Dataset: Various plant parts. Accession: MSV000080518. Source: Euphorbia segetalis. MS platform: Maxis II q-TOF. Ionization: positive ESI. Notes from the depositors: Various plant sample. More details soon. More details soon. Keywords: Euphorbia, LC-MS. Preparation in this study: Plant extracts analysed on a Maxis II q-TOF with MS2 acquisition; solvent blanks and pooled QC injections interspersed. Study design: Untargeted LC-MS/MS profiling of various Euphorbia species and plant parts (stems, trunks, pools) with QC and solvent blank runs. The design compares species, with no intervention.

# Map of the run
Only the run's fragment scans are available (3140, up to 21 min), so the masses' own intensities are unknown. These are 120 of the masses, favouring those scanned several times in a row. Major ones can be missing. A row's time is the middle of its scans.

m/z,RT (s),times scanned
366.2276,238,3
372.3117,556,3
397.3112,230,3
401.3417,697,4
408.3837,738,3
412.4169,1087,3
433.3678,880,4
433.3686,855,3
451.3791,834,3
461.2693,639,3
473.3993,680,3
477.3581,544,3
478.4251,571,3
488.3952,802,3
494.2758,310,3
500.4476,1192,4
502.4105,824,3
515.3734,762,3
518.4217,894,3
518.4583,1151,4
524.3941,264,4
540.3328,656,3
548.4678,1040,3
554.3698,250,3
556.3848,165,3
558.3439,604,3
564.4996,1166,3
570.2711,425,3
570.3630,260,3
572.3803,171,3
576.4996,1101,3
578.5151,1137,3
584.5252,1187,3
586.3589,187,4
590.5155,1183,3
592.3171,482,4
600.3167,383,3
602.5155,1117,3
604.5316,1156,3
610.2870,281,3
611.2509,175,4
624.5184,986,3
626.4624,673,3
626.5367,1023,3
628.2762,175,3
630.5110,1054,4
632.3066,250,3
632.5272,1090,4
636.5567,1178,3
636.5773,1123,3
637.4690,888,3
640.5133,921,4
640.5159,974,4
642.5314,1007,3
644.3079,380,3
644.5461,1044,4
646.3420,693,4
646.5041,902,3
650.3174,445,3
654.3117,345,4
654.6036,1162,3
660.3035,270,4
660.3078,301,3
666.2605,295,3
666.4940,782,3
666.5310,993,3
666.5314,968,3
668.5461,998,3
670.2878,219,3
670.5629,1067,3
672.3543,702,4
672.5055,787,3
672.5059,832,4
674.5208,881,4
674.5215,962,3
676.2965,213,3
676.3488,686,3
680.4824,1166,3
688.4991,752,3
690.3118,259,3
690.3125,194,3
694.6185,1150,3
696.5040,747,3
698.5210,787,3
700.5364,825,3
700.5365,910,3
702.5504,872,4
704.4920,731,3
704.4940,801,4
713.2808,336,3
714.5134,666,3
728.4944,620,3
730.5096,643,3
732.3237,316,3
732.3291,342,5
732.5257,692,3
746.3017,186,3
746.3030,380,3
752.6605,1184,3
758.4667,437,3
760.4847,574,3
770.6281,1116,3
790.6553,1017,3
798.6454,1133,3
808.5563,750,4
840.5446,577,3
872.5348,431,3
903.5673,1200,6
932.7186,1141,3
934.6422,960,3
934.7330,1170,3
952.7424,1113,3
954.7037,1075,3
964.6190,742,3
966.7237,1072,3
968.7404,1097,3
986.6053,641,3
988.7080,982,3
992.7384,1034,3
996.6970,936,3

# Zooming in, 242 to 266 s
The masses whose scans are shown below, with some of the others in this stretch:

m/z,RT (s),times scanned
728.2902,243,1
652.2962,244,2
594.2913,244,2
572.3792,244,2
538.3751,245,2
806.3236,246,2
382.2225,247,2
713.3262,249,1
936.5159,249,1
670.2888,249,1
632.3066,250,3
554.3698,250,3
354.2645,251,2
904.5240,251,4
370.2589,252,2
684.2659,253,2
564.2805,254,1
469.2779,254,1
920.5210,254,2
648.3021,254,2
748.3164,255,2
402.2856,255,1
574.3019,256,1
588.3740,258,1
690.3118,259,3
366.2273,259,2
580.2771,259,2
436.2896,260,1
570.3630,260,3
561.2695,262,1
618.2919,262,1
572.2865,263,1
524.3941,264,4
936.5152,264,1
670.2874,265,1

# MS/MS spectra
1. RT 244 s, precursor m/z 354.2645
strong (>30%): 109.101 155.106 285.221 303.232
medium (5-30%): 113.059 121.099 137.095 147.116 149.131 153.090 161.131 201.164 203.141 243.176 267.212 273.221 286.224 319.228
C20H36NO4+; most likely C20H32O4 as [M+NH4]+. No structure assigned.
Annotated peaks:
273.221 C19H29O+
155.106 C9H15O2+
153.090 C9H13O2+
149.131 C11H17+
147.116 C11H15+
137.095 C9H13O+
113.059 C6H9O2+
109.101 C8H13+

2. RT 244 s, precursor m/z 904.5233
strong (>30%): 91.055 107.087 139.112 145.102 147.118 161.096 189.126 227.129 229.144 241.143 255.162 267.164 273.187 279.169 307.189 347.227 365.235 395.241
Low-mass fragments fit 139.112 C9H15O+, 91.055 C7H7+. No confident formula. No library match.

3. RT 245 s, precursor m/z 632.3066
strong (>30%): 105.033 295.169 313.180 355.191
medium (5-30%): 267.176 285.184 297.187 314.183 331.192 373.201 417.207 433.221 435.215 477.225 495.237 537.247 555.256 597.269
C33H46NO11+; most likely C33H42O11 as [M+NH4]+. No structure assigned. Likely class: Prenol lipids.
Annotated peaks:
597.269 C33H41O10+ (loss of H2O + NH3)
555.256 C31H39O9+ (loss of C2H7NO2)
537.247 C31H37O8+
495.237 C29H35O7+
435.215 C27H31O5+
433.221 C24H33O7+
373.201 C22H29O5+
355.191 C22H27O4+
331.192 C23H25NO+•
313.180 C20H25O3+
295.169 C20H23O2+
285.184 C19H25O2+
105.033 C7H5O+

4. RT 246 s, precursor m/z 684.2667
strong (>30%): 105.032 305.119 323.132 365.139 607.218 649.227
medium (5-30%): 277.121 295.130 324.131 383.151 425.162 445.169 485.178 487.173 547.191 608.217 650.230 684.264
Composition C35H42NO13+; not identified further. Likely class: Carboxylic acids and derivatives.
Annotated peaks:
684.264 C35H42NO13+ (precursor)
649.227 C35H37O12+ (loss of H2O + NH3)
607.218 C33H35O11+ (loss of C2H7NO2)
487.173 C29H27O7+
485.178 C26H29O9+
445.169 C20H29O11+
425.162 C27H23NO4+•
383.151 C25H21NO3+•
365.139 C22H21O5+
323.132 C13H23O9+
305.119 C23H15N+•
277.121 C19H17O2+
105.032 C7H5O+

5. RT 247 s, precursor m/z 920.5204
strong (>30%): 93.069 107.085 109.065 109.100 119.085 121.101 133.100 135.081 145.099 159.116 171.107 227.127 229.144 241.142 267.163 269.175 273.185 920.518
Low-mass fragments fit 159.116 C12H15+, 135.081 C9H11O+, 119.085 C9H11+, 107.085 C8H11+, 93.069 C7H9+. No confident formula. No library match.

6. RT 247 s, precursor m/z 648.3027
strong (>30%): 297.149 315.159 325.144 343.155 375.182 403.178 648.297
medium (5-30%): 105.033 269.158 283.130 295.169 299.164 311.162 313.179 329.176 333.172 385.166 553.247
Composition C33H46NO12+; not identified further.
Annotated peaks:
648.297 C33H46NO12+ (precursor)
375.182 C24H25NO3+•
343.155 C20H23O5+
333.172 C22H23NO2+•
329.176 C23H23NO+•
325.144 C20H21O4+
315.159 C19H23O4+
313.179 C20H25O3+
311.162 C20H23O3+
299.164 C19H23O3+
297.149 C19H21O3+
295.169 C20H23O2+
269.158 C11H25O7+
105.033 C7H5O+

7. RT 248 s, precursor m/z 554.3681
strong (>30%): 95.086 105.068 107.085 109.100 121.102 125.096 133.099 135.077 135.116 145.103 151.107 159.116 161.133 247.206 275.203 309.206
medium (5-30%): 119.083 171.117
Ion formula probably C30H52NO8+.
Annotated peaks:
309.206 C18H29O4+
247.206 C17H27O+
171.117 C13H15+
161.133 C12H17+
159.116 C12H15+
135.116 C10H15+
125.096 C8H13O+
109.100 C8H13+
107.085 C8H11+
95.086 C7H11+

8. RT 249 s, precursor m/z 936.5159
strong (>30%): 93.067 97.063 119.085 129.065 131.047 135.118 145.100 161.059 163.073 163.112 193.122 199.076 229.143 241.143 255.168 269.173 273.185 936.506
Low-mass fragments fit 145.100 C11H13+, 129.065 C5H9N2O2+, 119.085 C9H11+. No confident formula. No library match.

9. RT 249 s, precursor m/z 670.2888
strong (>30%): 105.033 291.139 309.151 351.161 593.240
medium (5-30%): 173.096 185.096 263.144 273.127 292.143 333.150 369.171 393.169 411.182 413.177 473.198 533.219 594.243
Composition C35H44NO12+; not identified further.
Annotated peaks:
533.219 C34H31NO5+•
473.198 C32H27NO3+•
411.182 C27H25NO3+•
393.169 C24H25O5+
369.171 C25H23NO2+•
351.161 C25H21NO+•
333.150 C25H19N+•
309.151 C23H19N+•
273.127 C20H17O+
185.096 C13H13O+
173.096 C12H13O+
105.033 C7H5O+

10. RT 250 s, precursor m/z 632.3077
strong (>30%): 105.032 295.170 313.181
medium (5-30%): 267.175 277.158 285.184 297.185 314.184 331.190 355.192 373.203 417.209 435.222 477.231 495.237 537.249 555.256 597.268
Composition C33H46NO11+; not identified further. Likely class: Prenol lipids.
Annotated peaks:
597.268 C33H41O10+ (loss of H2O + NH3)
555.256 C31H39O9+ (loss of C2H7NO2)
537.249 C31H37O8+
495.237 C29H35O7+
477.231 C22H37O11+
435.222 C20H35O10+
417.209 C20H33O9+
373.203 C25H27NO2+•
331.190 C20H27O4+
313.181 C23H23N+•
297.185 C20H25O2+
285.184 C19H25O2+
277.158 C20H21O+
267.175 C19H23O+
105.032 C7H5O+

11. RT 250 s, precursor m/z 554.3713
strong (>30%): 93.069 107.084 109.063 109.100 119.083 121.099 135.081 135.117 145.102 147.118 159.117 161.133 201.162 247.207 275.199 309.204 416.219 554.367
Composition C30H52NO8+; not identified further. A better scan would help confirm this.

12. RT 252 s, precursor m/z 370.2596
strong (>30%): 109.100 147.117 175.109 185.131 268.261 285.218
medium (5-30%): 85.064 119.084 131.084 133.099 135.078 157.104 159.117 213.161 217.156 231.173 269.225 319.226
Ion formula probably C20H36NO5+. Another ion of the same compound would help confirm this. Some main peaks are unassigned, so the spectrum may be mixed.

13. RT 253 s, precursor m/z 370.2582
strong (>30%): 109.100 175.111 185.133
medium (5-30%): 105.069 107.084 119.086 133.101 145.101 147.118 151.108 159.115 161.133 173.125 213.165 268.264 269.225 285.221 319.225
Composition C20H36NO5+; not identified further.
Annotated peaks:
268.264 C17H34NO+
185.133 C14H17+
175.111 C12H15O+
161.133 C12H17+
145.101 C11H13+
119.086 C9H11+
109.100 C8H13+
105.069 C8H9+

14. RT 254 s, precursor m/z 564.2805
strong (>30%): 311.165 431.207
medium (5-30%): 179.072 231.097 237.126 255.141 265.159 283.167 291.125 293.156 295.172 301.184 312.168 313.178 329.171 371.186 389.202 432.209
Ion formula probably C29H42NO10+. Another ion of the same compound would help confirm this.
Annotated peaks:
431.207 C24H31O7+
371.186 C22H27O5+
291.125 C19H17NO2+•
283.167 C19H23O2+
265.159 C19H21O+
237.126 C17H17O+

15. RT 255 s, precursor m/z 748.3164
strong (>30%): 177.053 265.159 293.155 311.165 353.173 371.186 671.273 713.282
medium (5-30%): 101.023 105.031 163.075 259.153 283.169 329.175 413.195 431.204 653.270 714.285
Ion formula probably C37H50NO15+. A better scan would help confirm this.
Annotated peaks:
431.204 C24H31O7+
413.195 C24H29O6+
371.186 C22H27O5+
353.173 C22H25O4+
329.175 C20H25O4+
311.165 C23H21N+•
283.169 C19H23O2+
265.159 C19H21O+
259.153 C13H23O5+
163.075 C10H11O2+
101.023 C4H5O3+

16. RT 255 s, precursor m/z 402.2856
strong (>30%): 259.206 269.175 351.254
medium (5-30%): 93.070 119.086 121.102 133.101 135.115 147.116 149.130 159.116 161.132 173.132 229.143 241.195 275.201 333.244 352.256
C21H40NO6+; most likely C21H36O6 as [M+NH4]+. No structure assigned.
Annotated peaks:
269.175 C15H25O4+
259.206 C18H27O+
241.195 C18H25+
229.143 C12H21O4+
173.132 C13H17+
161.132 C12H17+
159.116 C12H15+
147.116 C11H15+
119.086 C9H11+
93.070 C7H9+

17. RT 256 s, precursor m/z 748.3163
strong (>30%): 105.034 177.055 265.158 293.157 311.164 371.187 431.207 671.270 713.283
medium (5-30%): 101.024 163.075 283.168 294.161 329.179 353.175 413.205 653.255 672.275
Ion formula probably C37H50NO15+.
Annotated peaks:
671.270 C35H43O13+ (loss of C2H7NO2)
653.255 C35H41O12+
431.207 C24H31O7+
413.205 C20H31NO8+•
371.187 C25H25NO2+•
353.175 C22H25O4+
329.179 C13H29O9+
311.164 C20H23O3+
283.168 C19H23O2+
265.158 C19H21O+
163.075 C10H11O2+
105.034 C7H5O+
101.024 C4H5O3+

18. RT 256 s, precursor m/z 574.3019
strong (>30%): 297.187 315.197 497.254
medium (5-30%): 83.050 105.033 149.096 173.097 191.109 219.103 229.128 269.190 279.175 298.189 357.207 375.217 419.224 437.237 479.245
Composition C31H44NO9+; not identified further.

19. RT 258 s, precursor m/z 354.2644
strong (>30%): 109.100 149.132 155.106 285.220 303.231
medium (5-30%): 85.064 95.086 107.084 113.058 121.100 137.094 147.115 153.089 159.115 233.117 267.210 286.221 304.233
C20H36NO4+; most likely C20H32O4 as [M+NH4]+. No structure assigned.
Annotated peaks:
155.106 C9H15O2+
149.132 C11H17+
109.100 C8H13+
107.084 C8H11+
95.086 C7H11+
85.064 C5H9O+

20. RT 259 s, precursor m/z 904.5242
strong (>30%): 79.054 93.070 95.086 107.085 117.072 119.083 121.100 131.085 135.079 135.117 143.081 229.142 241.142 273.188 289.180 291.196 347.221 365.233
Ion formula probably C49H78NO12S+.
Annotated peaks:
347.221 C21H31O4+
291.196 C18H27O3+
289.180 C18H25O3+
273.188 C15H29O2S+
241.142 C13H21O4+
229.142 C12H21O4+
135.117 C10H15+
135.079 C9H11O+
131.085 C10H11+
107.085 C8H11+
95.086 C7H11+
93.070 C7H9+
79.054 C6H7+

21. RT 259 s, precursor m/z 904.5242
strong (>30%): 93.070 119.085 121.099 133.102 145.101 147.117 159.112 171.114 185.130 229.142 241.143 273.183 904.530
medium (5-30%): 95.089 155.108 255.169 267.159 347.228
Low-mass fragments fit 145.101 C11H13+, 119.085 C9H11+, 93.070 C7H9+. No confident formula. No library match.

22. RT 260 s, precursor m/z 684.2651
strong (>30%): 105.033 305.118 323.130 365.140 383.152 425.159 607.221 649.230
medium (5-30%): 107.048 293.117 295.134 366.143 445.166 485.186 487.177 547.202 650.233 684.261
Composition C35H42NO13+; not identified further. Likely class: Carboxylic acids and derivatives.
Annotated peaks:
684.261 C35H42NO13+ (precursor)
547.202 C27H33NO11+•
487.177 C32H25NO4+•
485.186 C22H31NO11+•
445.166 C27H25O6+
425.159 C24H25O7+
383.152 C15H27O11+
365.140 C25H19NO2+•
323.130 C23H17NO+•
305.118 C23H15N+•
295.134 C22H17N+•
293.117 C19H17O3+
107.048 C7H7O+
105.033 C7H5O+

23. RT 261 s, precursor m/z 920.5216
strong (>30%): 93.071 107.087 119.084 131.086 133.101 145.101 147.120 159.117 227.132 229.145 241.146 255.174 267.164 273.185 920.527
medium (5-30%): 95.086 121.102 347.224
Low-mass fragments fit 159.117 C12H15+, 145.101 C11H13+, 131.086 C10H11+, 119.084 C9H11+, 95.086 C7H11+. No confident formula. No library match.

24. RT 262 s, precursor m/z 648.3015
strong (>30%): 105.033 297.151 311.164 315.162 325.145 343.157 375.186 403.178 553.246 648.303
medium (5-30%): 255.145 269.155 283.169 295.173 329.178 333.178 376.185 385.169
Composition C33H46NO12+; not identified further.
Annotated peaks:
648.303 C33H46NO12+ (precursor)
403.178 C15H31O12+
385.169 C15H29O11+
375.186 C14H31O11+
343.157 C13H27O10+
329.178 C23H23NO+•
325.145 C23H19NO+•
315.162 C22H21NO+•
311.164 C20H23O3+
297.151 C22H19N+•
283.169 C19H23O2+
255.145 C13H21NO4+•
105.033 C7H5O+

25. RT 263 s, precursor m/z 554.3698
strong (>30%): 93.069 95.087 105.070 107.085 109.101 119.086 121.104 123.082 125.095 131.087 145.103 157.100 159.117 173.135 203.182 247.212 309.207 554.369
Ion formula probably C30H52NO8+. A better scan would help confirm this.

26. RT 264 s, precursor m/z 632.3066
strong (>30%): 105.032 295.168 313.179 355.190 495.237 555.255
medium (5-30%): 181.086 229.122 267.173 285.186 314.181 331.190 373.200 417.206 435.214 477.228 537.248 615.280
C33H46NO11+; most likely C33H42O11 as [M+NH4]+. No structure assigned. Likely class: Prenol lipids.
Annotated peaks:
615.280 C33H43O11+ (loss of NH3)
555.255 C31H39O9+ (loss of C2H7NO2)
537.248 C31H37O8+
495.237 C29H35O7+
435.214 C27H31O5+
373.200 C22H29O5+
355.190 C22H27O4+
331.190 C20H27O4+
313.179 C20H25O3+
295.168 C20H23O2+
267.173 C19H23O+
229.122 C15H17O2+
181.086 C10H13O3+
105.032 C7H5O+

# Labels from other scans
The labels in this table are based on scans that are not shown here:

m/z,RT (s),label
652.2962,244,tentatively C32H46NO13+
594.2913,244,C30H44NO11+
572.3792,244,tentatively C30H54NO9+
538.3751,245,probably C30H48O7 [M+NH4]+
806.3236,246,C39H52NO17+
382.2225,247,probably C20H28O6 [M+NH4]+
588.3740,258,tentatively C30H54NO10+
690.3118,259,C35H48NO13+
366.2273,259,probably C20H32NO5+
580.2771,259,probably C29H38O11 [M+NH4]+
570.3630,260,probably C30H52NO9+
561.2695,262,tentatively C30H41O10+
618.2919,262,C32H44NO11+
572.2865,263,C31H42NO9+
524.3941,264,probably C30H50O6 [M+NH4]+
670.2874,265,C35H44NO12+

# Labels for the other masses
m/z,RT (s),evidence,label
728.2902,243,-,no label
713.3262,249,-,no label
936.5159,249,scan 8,no label
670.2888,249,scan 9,C35H44NO12+
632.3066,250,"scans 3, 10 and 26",probably C33H42O11 [M+NH4]+
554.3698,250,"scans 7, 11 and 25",tentatively C30H52NO8+
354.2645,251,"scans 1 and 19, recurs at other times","probably C20H32O4 [M+NH4]+ (perhaps background, or a peak's tail)"
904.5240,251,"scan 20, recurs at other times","tentatively C49H78NO12S+ (perhaps background, or a peak's tail)"
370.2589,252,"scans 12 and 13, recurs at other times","tentatively C20H36NO5+ (the spectrum may be mixed) (perhaps background, or a peak's tail)"
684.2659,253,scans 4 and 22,C35H42NO13+
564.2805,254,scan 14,tentatively C29H42NO10+
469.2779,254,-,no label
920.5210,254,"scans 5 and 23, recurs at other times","no label (perhaps background, or a peak's tail)"
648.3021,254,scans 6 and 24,C33H46NO12+
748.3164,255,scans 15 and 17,tentatively C37H50NO15+
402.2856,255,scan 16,probably C21H36O6 [M+NH4]+
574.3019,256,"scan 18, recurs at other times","probably C31H44NO9+ (perhaps background, or a peak's tail)"
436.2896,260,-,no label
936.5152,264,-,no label